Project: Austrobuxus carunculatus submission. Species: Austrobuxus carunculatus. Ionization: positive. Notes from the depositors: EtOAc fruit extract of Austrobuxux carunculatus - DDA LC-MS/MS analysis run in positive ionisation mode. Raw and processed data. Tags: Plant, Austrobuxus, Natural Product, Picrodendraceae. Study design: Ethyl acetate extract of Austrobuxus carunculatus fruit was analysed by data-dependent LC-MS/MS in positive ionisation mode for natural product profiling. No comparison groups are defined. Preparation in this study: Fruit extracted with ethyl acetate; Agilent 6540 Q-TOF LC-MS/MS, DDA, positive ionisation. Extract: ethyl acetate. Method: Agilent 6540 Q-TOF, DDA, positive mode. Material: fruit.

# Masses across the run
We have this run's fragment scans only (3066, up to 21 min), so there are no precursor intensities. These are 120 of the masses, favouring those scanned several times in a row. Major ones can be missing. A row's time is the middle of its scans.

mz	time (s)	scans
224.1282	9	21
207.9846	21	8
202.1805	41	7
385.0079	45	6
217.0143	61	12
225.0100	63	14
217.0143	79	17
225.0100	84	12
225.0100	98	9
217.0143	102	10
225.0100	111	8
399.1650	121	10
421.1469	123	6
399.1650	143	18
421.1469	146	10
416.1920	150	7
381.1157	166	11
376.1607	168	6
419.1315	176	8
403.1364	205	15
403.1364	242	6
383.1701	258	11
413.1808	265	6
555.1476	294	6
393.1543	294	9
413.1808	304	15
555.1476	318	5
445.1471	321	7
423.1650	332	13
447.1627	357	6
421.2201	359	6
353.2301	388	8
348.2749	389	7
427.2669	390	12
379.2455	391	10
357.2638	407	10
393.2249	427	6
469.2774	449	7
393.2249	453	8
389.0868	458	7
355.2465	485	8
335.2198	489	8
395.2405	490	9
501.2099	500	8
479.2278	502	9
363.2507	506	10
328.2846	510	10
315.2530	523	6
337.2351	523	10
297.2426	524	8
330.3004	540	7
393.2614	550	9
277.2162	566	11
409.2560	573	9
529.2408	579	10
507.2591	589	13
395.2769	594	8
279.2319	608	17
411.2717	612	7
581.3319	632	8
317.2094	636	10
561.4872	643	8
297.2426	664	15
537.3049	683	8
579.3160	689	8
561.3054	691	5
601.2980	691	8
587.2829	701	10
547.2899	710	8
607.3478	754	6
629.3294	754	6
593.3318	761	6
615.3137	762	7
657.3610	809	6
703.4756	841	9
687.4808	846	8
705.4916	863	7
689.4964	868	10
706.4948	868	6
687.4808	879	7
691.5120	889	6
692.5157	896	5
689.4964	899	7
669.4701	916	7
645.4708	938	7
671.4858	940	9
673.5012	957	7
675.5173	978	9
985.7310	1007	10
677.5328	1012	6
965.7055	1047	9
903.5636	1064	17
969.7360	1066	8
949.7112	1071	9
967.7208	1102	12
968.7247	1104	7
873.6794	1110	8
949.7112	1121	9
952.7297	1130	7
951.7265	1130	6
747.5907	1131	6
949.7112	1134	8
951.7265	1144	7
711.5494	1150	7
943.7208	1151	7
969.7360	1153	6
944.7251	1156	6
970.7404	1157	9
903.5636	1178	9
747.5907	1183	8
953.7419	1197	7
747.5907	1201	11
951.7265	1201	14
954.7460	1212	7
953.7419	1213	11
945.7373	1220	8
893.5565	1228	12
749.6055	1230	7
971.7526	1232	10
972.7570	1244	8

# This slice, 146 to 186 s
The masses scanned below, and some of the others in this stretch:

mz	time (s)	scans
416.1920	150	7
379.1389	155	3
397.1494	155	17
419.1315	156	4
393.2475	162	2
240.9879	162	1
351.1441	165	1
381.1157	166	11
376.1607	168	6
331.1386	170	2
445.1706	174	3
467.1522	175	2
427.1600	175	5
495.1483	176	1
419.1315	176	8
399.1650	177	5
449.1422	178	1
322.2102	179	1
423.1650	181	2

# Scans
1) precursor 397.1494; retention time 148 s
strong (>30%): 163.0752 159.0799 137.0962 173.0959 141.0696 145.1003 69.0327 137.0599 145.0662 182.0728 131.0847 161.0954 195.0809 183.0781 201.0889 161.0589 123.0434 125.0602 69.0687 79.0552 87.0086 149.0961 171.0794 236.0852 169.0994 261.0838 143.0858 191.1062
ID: Ion C19H25O9+, likely [M+H]+ of C19H24O9; structure open. Estimated probability 0.93.
Annotated peaks: 69.0327 C4H5O+ | 123.0434 C7H7O2+ | 125.0602 C7H9O2+ | 131.0847 C10H11+ | 137.0599 C8H9O2+ | 137.0962 C9H13O+ | 141.0696 C11H9+ | 143.0858 C11H11+ | 145.1003 C11H13+ | 149.0961 C10H13O+ | 159.0799 C11H11O+ | 161.0589 C10H9O2+ | 161.0954 C11H13O+ | 163.0752 C10H11O2+ | 171.0794 C12H11O+ | 173.0959 C12H13O+ | 182.0728 C13H10O+• | 191.1062 C12H15O2+ | 195.0809 C14H11O+

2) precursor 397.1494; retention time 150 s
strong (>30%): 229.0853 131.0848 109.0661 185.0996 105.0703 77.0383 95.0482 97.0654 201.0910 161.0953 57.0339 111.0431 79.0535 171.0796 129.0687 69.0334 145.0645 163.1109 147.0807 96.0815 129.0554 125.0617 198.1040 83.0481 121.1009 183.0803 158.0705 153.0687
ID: Ion C19H25O9+, likely [M+H]+ of C19H24O9; structure open. Estimated probability 0.92.
Ranked candidates for C19H24O9 [M+H]+: CC(=O)OCC12C(C=C(C)C(=O)C1O)OC1C(O)C(OC(C)=O)C2(C)C12CO2: 19% | CC(=O)OCC12C(C=C(C)C(=O)C1O)OC1C(OC(C)=O)C(O)C2(C)C12CO2: 3% | other: 78%
Annotated peaks: 57.0339 C3H5O+ | 69.0334 C4H5O+ | 77.0383 C6H5+ | 79.0535 C6H7+ | 83.0481 C5H7O+ | 95.0482 C6H7O+ | 97.0654 C6H9O+ | 105.0703 C8H9+ | 111.0431 C6H7O2+ | 121.1009 C9H13+ | 129.0554 C6H9O3+ | 129.0687 C10H9+ | 131.0848 C10H11+ | 145.0645 C10H9O+ | 147.0807 C10H11O+ | 161.0953 C11H13O+ | 163.1109 C11H15O+ | 171.0796 C12H11O+ | 183.0803 C13H11O+ | 198.1040 C14H14O+• | 201.0910 C13H13O2+ | 229.0853 C14H13O3+

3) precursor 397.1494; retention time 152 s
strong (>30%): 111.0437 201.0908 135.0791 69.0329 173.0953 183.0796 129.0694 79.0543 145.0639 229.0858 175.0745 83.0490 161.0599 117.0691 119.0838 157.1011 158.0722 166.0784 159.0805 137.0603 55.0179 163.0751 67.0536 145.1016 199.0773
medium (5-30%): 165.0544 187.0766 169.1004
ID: Ion C19H25O9+, likely [M+H]+ of C19H24O9; structure open. Estimated probability 0.97.
Ranked candidates for C19H24O9 [M+H]+: CC(=O)OCC12C(C=C(C)C(=O)C1O)OC1C(O)C(OC(C)=O)C2(C)C12CO2: 7% | CC(=O)OC1C(=O)C(C)=CC2OC3C(O)C(OC(C)=O)C(C)(C34CO4)C21CO: 4% | other: 89%
Annotated peaks: 55.0179 C3H3O+ | 67.0536 C5H7+ | 69.0329 C4H5O+ | 79.0543 C6H7+ | 83.0490 C5H7O+ | 111.0437 C6H7O2+ | 117.0691 C9H9+ | 129.0694 C10H9+ | 137.0603 C8H9O2+ | 145.0639 C10H9O+ | 145.1016 C11H13+ | 157.1011 C12H13+ | 158.0722 C11H10O+• | 159.0805 C11H11O+ | 161.0599 C10H9O2+ | 163.0751 C10H11O2+ | 165.0544 C9H9O3+ | 166.0784 C13H10+• | 169.1004 C13H13+ | 173.0953 C12H13O+ | 175.0745 C11H11O2+ | 183.0796 C13H11O+ | 201.0908 C13H13O2+ | 229.0858 C14H13O3+

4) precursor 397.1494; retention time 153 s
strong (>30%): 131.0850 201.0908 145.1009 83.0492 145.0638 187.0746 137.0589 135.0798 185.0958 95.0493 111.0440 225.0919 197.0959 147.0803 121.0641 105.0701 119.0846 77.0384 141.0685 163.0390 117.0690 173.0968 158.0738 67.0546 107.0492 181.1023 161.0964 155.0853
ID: Ion C19H25O9+, likely [M+H]+ of C19H24O9; structure open. Estimated probability 0.94.
Annotated peaks: 67.0546 C5H7+ | 77.0384 C6H5+ | 83.0492 C5H7O+ | 95.0493 C6H7O+ | 105.0701 C8H9+ | 107.0492 C7H7O+ | 111.0440 C6H7O2+ | 117.0690 C9H9+ | 119.0846 C9H11+ | 121.0641 C8H9O+ | 131.0850 C10H11+ | 135.0798 C9H11O+ | 137.0589 C8H9O2+ | 145.0638 C10H9O+ | 145.1009 C11H13+ | 147.0803 C10H11O+ | 155.0853 C12H11+ | 161.0964 C11H13O+ | 163.0390 C9H7O3+ | 173.0968 C12H13O+ | 185.0958 C13H13O+ | 187.0746 C12H11O2+ | 197.0959 C14H13O+ | 201.0908 C13H13O2+

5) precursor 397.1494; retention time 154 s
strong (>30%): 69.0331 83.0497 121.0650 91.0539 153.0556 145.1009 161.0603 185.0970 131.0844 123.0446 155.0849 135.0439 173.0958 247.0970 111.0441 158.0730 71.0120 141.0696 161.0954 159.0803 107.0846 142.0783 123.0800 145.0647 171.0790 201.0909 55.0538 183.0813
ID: Ion C19H25O9+, likely [M+H]+ of C19H24O9; structure open. Estimated probability 0.93.
Annotated peaks: 55.0538 C4H7+ | 69.0331 C4H5O+ | 71.0120 C3H3O2+ | 83.0497 C5H7O+ | 91.0539 C7H7+ | 107.0846 C8H11+ | 111.0441 C6H7O2+ | 121.0650 C8H9O+ | 123.0446 C7H7O2+ | 123.0800 C8H11O+ | 131.0844 C10H11+ | 135.0439 C8H7O2+ | 141.0696 C11H9+ | 142.0783 C11H10+• | 145.0647 C10H9O+ | 145.1009 C11H13+ | 155.0849 C12H11+ | 158.0730 C11H10O+• | 159.0803 C11H11O+ | 161.0603 C10H9O2+ | 161.0954 C11H13O+ | 173.0958 C12H13O+ | 201.0909 C13H13O2+ | 247.0970 C14H15O4+

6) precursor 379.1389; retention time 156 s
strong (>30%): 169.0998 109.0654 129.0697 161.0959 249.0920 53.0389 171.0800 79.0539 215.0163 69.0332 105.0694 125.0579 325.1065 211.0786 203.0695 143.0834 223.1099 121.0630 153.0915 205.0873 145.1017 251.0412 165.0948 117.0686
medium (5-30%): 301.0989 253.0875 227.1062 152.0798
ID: Ion C19H23O8+, likely [M+H]+ of C19H22O8; structure open. Estimated probability 0.80.
Annotated peaks: 53.0389 C4H5+ | 69.0332 C4H5O+ | 79.0539 C6H7+ | 105.0694 C8H9+ | 109.0654 C7H9O+ | 129.0697 C10H9+ | 145.1017 C11H13+ | 153.0915 C9H13O2+ | 161.0959 C11H13O+ | 171.0800 C12H11O+ | 203.0695 C12H11O3+ | 227.1062 C15H15O2+ | 325.1065 C19H17O5+ (loss of 3 H2O)

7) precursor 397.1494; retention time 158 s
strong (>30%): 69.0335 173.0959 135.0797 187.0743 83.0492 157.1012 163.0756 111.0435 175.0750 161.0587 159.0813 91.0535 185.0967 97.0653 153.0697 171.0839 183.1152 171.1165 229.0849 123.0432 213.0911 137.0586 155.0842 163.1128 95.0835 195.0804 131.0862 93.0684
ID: Ion C19H25O9+, likely [M+H]+ of C19H24O9; structure open. Estimated probability 0.94.
Ranked candidates for C19H24O9 [M+H]+: CC(=O)OCC12C(C=C(C)C(=O)C1O)OC1C(O)C(OC(C)=O)C2(C)C12CO2: 19% | CC(=O)OC1C(=O)C(C)=CC2OC3C(O)C(OC(C)=O)C(C)(C34CO4)C21CO: 14% | CC1=CC2OC3C(OC(=O)CCC(=O)O)CC(C)(C34CO4)C2(CO)C(O)C1=O: 9% | other: 58%
Annotated peaks: 69.0335 C4H5O+ | 83.0492 C5H7O+ | 91.0535 C7H7+ | 97.0653 C6H9O+ | 111.0435 C6H7O2+ | 123.0432 C7H7O2+ | 131.0862 C10H11+ | 135.0797 C9H11O+ | 137.0586 C8H9O2+ | 153.0697 C12H9+ | 157.1012 C12H13+ | 161.0587 C10H9O2+ | 163.0756 C10H11O2+ | 171.1165 C13H15+ | 173.0959 C12H13O+ | 175.0750 C11H11O2+ | 185.0967 C13H13O+ | 187.0743 C12H11O2+ | 195.0804 C14H11O+ | 213.0911 C14H13O2+ | 229.0849 C14H13O3+

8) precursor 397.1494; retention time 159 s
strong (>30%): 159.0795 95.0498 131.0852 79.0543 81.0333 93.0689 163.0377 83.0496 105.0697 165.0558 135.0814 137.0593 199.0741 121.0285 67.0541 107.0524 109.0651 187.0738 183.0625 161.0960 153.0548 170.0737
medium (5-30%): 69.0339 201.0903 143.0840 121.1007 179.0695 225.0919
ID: Ion C19H25O9+, likely [M+H]+ of C19H24O9; structure open. Estimated probability 0.92.
Annotated peaks: 67.0541 C5H7+ | 69.0339 C4H5O+ | 79.0543 C6H7+ | 81.0333 C5H5O+ | 83.0496 C5H7O+ | 93.0689 C7H9+ | 95.0498 C6H7O+ | 105.0697 C8H9+ | 109.0651 C7H9O+ | 121.0285 C7H5O2+ | 121.1007 C9H13+ | 131.0852 C10H11+ | 137.0593 C8H9O2+ | 153.0548 C8H9O3+ | 159.0795 C11H11O+ | 161.0960 C11H13O+ | 179.0695 C10H11O3+ | 201.0903 C13H13O2+

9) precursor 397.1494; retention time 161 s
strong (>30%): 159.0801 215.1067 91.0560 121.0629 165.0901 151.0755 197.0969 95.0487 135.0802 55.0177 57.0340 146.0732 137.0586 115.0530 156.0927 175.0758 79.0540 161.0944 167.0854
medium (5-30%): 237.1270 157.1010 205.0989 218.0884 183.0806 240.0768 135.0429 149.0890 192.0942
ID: Ion C19H25O9+, likely [M+H]+ of C19H24O9; structure open. Estimated probability 0.93.
Annotated peaks: 55.0177 C3H3O+ | 57.0340 C3H5O+ | 79.0540 C6H7+ | 95.0487 C6H7O+ | 135.0429 C8H7O2+ | 135.0802 C9H11O+ | 137.0586 C8H9O2+ | 146.0732 C10H10O+• | 151.0755 C9H11O2+ | 156.0927 C12H12+• | 157.1010 C12H13+ | 159.0801 C11H11O+ | 165.0901 C10H13O2+ | 167.0854 C13H11+ | 175.0758 C11H11O2+ | 183.0806 C13H11O+ | 215.1067 C14H15O2+ | 237.1270 C17H17O+

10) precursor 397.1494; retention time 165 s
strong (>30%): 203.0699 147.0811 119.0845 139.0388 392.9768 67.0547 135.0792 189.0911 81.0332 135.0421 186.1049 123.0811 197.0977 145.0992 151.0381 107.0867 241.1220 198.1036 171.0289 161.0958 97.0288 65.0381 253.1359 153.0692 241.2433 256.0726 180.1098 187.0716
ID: The ion is C19H25O9+. Estimated probability 0.92.
Annotated peaks: 65.0381 C5H5+ | 67.0547 C5H7+ | 81.0332 C5H5O+ | 97.0288 C5H5O2+ | 119.0845 C9H11+ | 123.0811 C8H11O+ | 139.0388 C7H7O3+ | 147.0811 C10H11O+ | 151.0381 C8H7O3+ | 153.0692 C12H9+ | 161.0958 C11H13O+ | 171.0289 C7H7O5+ | 189.0911 C12H13O2+ | 198.1036 C14H14O+• | 203.0699 C12H11O3+ | 241.1220 C16H17O2+

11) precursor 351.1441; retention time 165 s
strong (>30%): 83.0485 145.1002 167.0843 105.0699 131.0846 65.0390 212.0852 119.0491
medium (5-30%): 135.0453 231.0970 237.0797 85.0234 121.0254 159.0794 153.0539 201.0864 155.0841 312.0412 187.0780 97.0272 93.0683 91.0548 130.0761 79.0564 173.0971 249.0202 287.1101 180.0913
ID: Ion formula probably C18H23O7+. Estimated probability 0.84.
Annotated peaks: 65.0390 C5H5+ | 83.0485 C5H7O+ | 91.0548 C7H7+ | 105.0699 C8H9+ | 119.0491 C8H7O+ | 131.0846 C10H11+ | 145.1002 C11H13+ | 153.0539 C8H9O3+ | 159.0794 C11H11O+

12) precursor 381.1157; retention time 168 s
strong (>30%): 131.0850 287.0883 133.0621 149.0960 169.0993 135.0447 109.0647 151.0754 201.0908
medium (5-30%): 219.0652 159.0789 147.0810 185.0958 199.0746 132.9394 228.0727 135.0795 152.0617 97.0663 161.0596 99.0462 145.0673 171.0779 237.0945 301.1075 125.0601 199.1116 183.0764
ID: Ion formula probably C16H22NaO9+. Estimated probability 0.71.
Annotated peaks: 109.0647 C7H9O+ | 125.0601 C7H9O2+ | 131.0850 C10H11+ | 133.0621 C7H10NaO+ | 135.0447 C8H7O2+ | 135.0795 C9H11O+ | 147.0810 C10H11O+ | 149.0960 C10H13O+ | 151.0754 C9H11O2+ | 152.0617 C12H8+• | 161.0596 C10H9O2+ | 171.0779 C10H12NaO+ | 185.0958 C13H13O+ | 199.0746 C13H11O2+ | 199.1116 C14H15O+ | 201.0908 C13H13O2+ | 219.0652 C12H11O4+ | 287.0883 C14H16NaO5+ (loss of C2H6O4)

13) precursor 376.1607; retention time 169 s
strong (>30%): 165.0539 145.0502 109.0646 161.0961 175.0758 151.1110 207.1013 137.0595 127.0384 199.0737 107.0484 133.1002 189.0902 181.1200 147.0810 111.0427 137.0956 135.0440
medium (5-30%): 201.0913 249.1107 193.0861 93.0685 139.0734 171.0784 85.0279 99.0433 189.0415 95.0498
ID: Ion formula probably C16H26NO9+. Estimated probability 0.58.
Annotated peaks: 85.0279 C4H5O2+ | 95.0498 C6H7O+ | 99.0433 C5H7O2+ | 107.0484 C7H7O+ | 109.0646 C7H9O+ | 127.0384 C6H7O3+ | 133.1002 C10H13+ | 135.0440 C8H7O2+ | 137.0595 C8H9O2+ | 137.0956 C9H13O+ | 145.0502 C6H9O4+ | 147.0810 C10H11O+ | 151.1110 C10H15O+ | 161.0961 C11H13O+ | 165.0539 C9H9O3+ | 175.0758 C11H11O2+ | 189.0415 C10H7NO3+• | 189.0902 C12H13O2+ | 193.0861 C11H13O3+ | 201.0913 C13H13O2+ | 207.1013 C12H15O3+

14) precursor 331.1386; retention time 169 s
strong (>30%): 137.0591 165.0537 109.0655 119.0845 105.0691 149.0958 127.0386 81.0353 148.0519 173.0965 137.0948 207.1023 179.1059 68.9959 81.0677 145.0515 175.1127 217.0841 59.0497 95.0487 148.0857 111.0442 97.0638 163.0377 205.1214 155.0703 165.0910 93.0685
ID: The ion is C15H23O8+. Estimated probability 0.91.
Annotated peaks: 59.0497 C3H7O+ | 95.0487 C6H7O+ | 97.0638 C6H9O+ | 105.0691 C8H9+ | 109.0655 C7H9O+ | 111.0442 C6H7O2+ | 119.0845 C9H11+ | 127.0386 C6H7O3+ | 137.0591 C8H9O2+ | 148.0519 C9H8O2+• | 149.0958 C10H13O+ | 155.0703 C8H11O3+ | 165.0537 C9H9O3+ | 165.0910 C10H13O2+ | 173.0965 C12H13O+ | 179.1059 C11H15O2+ | 205.1214 C13H17O2+

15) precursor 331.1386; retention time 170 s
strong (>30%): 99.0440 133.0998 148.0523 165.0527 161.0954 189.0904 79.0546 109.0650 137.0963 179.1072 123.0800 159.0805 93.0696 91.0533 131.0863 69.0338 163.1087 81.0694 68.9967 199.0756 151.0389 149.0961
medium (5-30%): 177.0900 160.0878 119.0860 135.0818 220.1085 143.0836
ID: Ion formula probably C15H23O8+. Estimated probability 0.88.
Annotated peaks: 68.9967 C3HO2+ | 69.0338 C4H5O+ | 79.0546 C6H7+ | 81.0694 C6H9+ | 91.0533 C7H7+ | 93.0696 C7H9+ | 99.0440 C5H7O2+ | 109.0650 C7H9O+ | 119.0860 C9H11+ | 123.0800 C8H11O+ | 131.0863 C10H11+ | 137.0963 C9H13O+ | 148.0523 C9H8O2+• | 149.0961 C10H13O+ | 151.0389 C8H7O3+ | 159.0805 C11H11O+ | 160.0878 C11H12O+• | 161.0954 C11H13O+ | 177.0900 C11H13O2+ | 179.1072 C11H15O2+ | 189.0904 C12H13O2+ | 199.0756 C13H11O2+ | 220.1085 C13H16O3+•

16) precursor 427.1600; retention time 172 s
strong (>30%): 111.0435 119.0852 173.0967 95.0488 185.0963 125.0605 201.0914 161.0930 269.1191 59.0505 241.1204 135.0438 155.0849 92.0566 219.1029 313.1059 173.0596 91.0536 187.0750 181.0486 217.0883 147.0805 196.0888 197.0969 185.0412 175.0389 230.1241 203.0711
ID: Ion formula probably C20H27O10+. Estimated probability 0.87.
Annotated peaks: 91.0536 C7H7+ | 95.0488 C6H7O+ | 111.0435 C6H7O2+ | 119.0852 C9H11+ | 125.0605 C7H9O2+ | 135.0438 C8H7O2+ | 147.0805 C10H11O+ | 155.0849 C12H11+ | 173.0596 C11H9O2+ | 173.0967 C12H13O+ | 175.0389 C10H7O3+ | 181.0486 C9H9O4+ | 185.0963 C13H13O+ | 187.0750 C12H11O2+ | 196.0888 C14H12O+• | 201.0914 C13H13O2+ | 313.1059 C18H17O5+

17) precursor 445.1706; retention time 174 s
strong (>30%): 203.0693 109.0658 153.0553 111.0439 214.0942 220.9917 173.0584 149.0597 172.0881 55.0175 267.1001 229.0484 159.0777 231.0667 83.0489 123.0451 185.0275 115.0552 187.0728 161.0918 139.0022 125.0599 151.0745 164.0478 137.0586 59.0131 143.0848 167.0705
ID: Ion formula probably C20H29O11+. This ion alone may not settle the call. Estimated probability 0.81.
Annotated peaks: 55.0175 C3H3O+ | 59.0131 C2H3O2+ | 83.0489 C5H7O+ | 111.0439 C6H7O2+ | 125.0599 C7H9O2+ | 137.0586 C8H9O2+ | 143.0848 C11H11+ | 149.0597 C9H9O2+ | 151.0745 C9H11O2+ | 153.0553 C8H9O3+ | 167.0705 C9H11O3+ | 172.0881 C12H12O+• | 203.0693 C12H11O3+ | 220.9917 C6H5O9+ | 229.0484 C13H9O4+

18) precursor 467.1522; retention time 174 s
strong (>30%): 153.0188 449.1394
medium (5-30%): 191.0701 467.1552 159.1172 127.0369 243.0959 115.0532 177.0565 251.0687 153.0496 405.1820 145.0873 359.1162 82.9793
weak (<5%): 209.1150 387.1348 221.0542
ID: Ion formula probably C20H28NaO11+. This ion alone may not settle the call. Estimated probability 0.77.
Annotated peaks: 115.0532 C9H7+ | 127.0369 C4H8NaO3+ | 153.0188 C7H5O4+ | 159.1172 C12H15+ | 191.0701 C11H11O3+ | 467.1552 C20H28NaO11+ precursor

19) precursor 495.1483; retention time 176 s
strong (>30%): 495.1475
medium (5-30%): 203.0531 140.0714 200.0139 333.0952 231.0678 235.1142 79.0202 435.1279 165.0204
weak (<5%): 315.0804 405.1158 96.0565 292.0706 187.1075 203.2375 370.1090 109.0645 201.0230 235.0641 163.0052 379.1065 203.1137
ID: Losses from the precursor: C2H4O2 to 435.1279, C6H10O5 to 333.0952. Small ions: 109.0645 C7H9O+.

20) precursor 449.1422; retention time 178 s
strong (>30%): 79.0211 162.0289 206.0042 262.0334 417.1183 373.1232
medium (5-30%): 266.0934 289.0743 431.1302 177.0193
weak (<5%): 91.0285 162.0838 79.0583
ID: Ion formula probably C20H26NaO10+. This ion alone may not settle the call.

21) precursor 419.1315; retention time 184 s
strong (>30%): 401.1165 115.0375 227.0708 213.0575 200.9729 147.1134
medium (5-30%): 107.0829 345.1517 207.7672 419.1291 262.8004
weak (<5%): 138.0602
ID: The ion is C19H24NaO9+. This ion alone may not settle the call.

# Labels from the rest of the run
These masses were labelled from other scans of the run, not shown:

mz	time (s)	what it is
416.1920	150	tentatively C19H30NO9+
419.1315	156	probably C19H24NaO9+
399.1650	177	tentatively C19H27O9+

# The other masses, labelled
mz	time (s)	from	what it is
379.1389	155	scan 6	probably C19H22O8 [M+H]+
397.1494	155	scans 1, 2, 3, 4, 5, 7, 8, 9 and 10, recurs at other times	probably C19H24O9 [M+H]+ (perhaps background, or a peak's tail)
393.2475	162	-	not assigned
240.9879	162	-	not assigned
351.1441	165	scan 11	tentatively C18H23O7+
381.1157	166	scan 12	tentatively C16H22NaO9+
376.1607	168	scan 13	tentatively C16H26NO9+
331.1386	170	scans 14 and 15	C15H23O8+
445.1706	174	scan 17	tentatively C20H29O11+
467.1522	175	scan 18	tentatively C20H28NaO11+
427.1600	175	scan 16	tentatively C20H27O10+
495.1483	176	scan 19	not assigned
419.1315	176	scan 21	probably C19H24NaO9+
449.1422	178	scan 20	tentatively C20H26NaO10+
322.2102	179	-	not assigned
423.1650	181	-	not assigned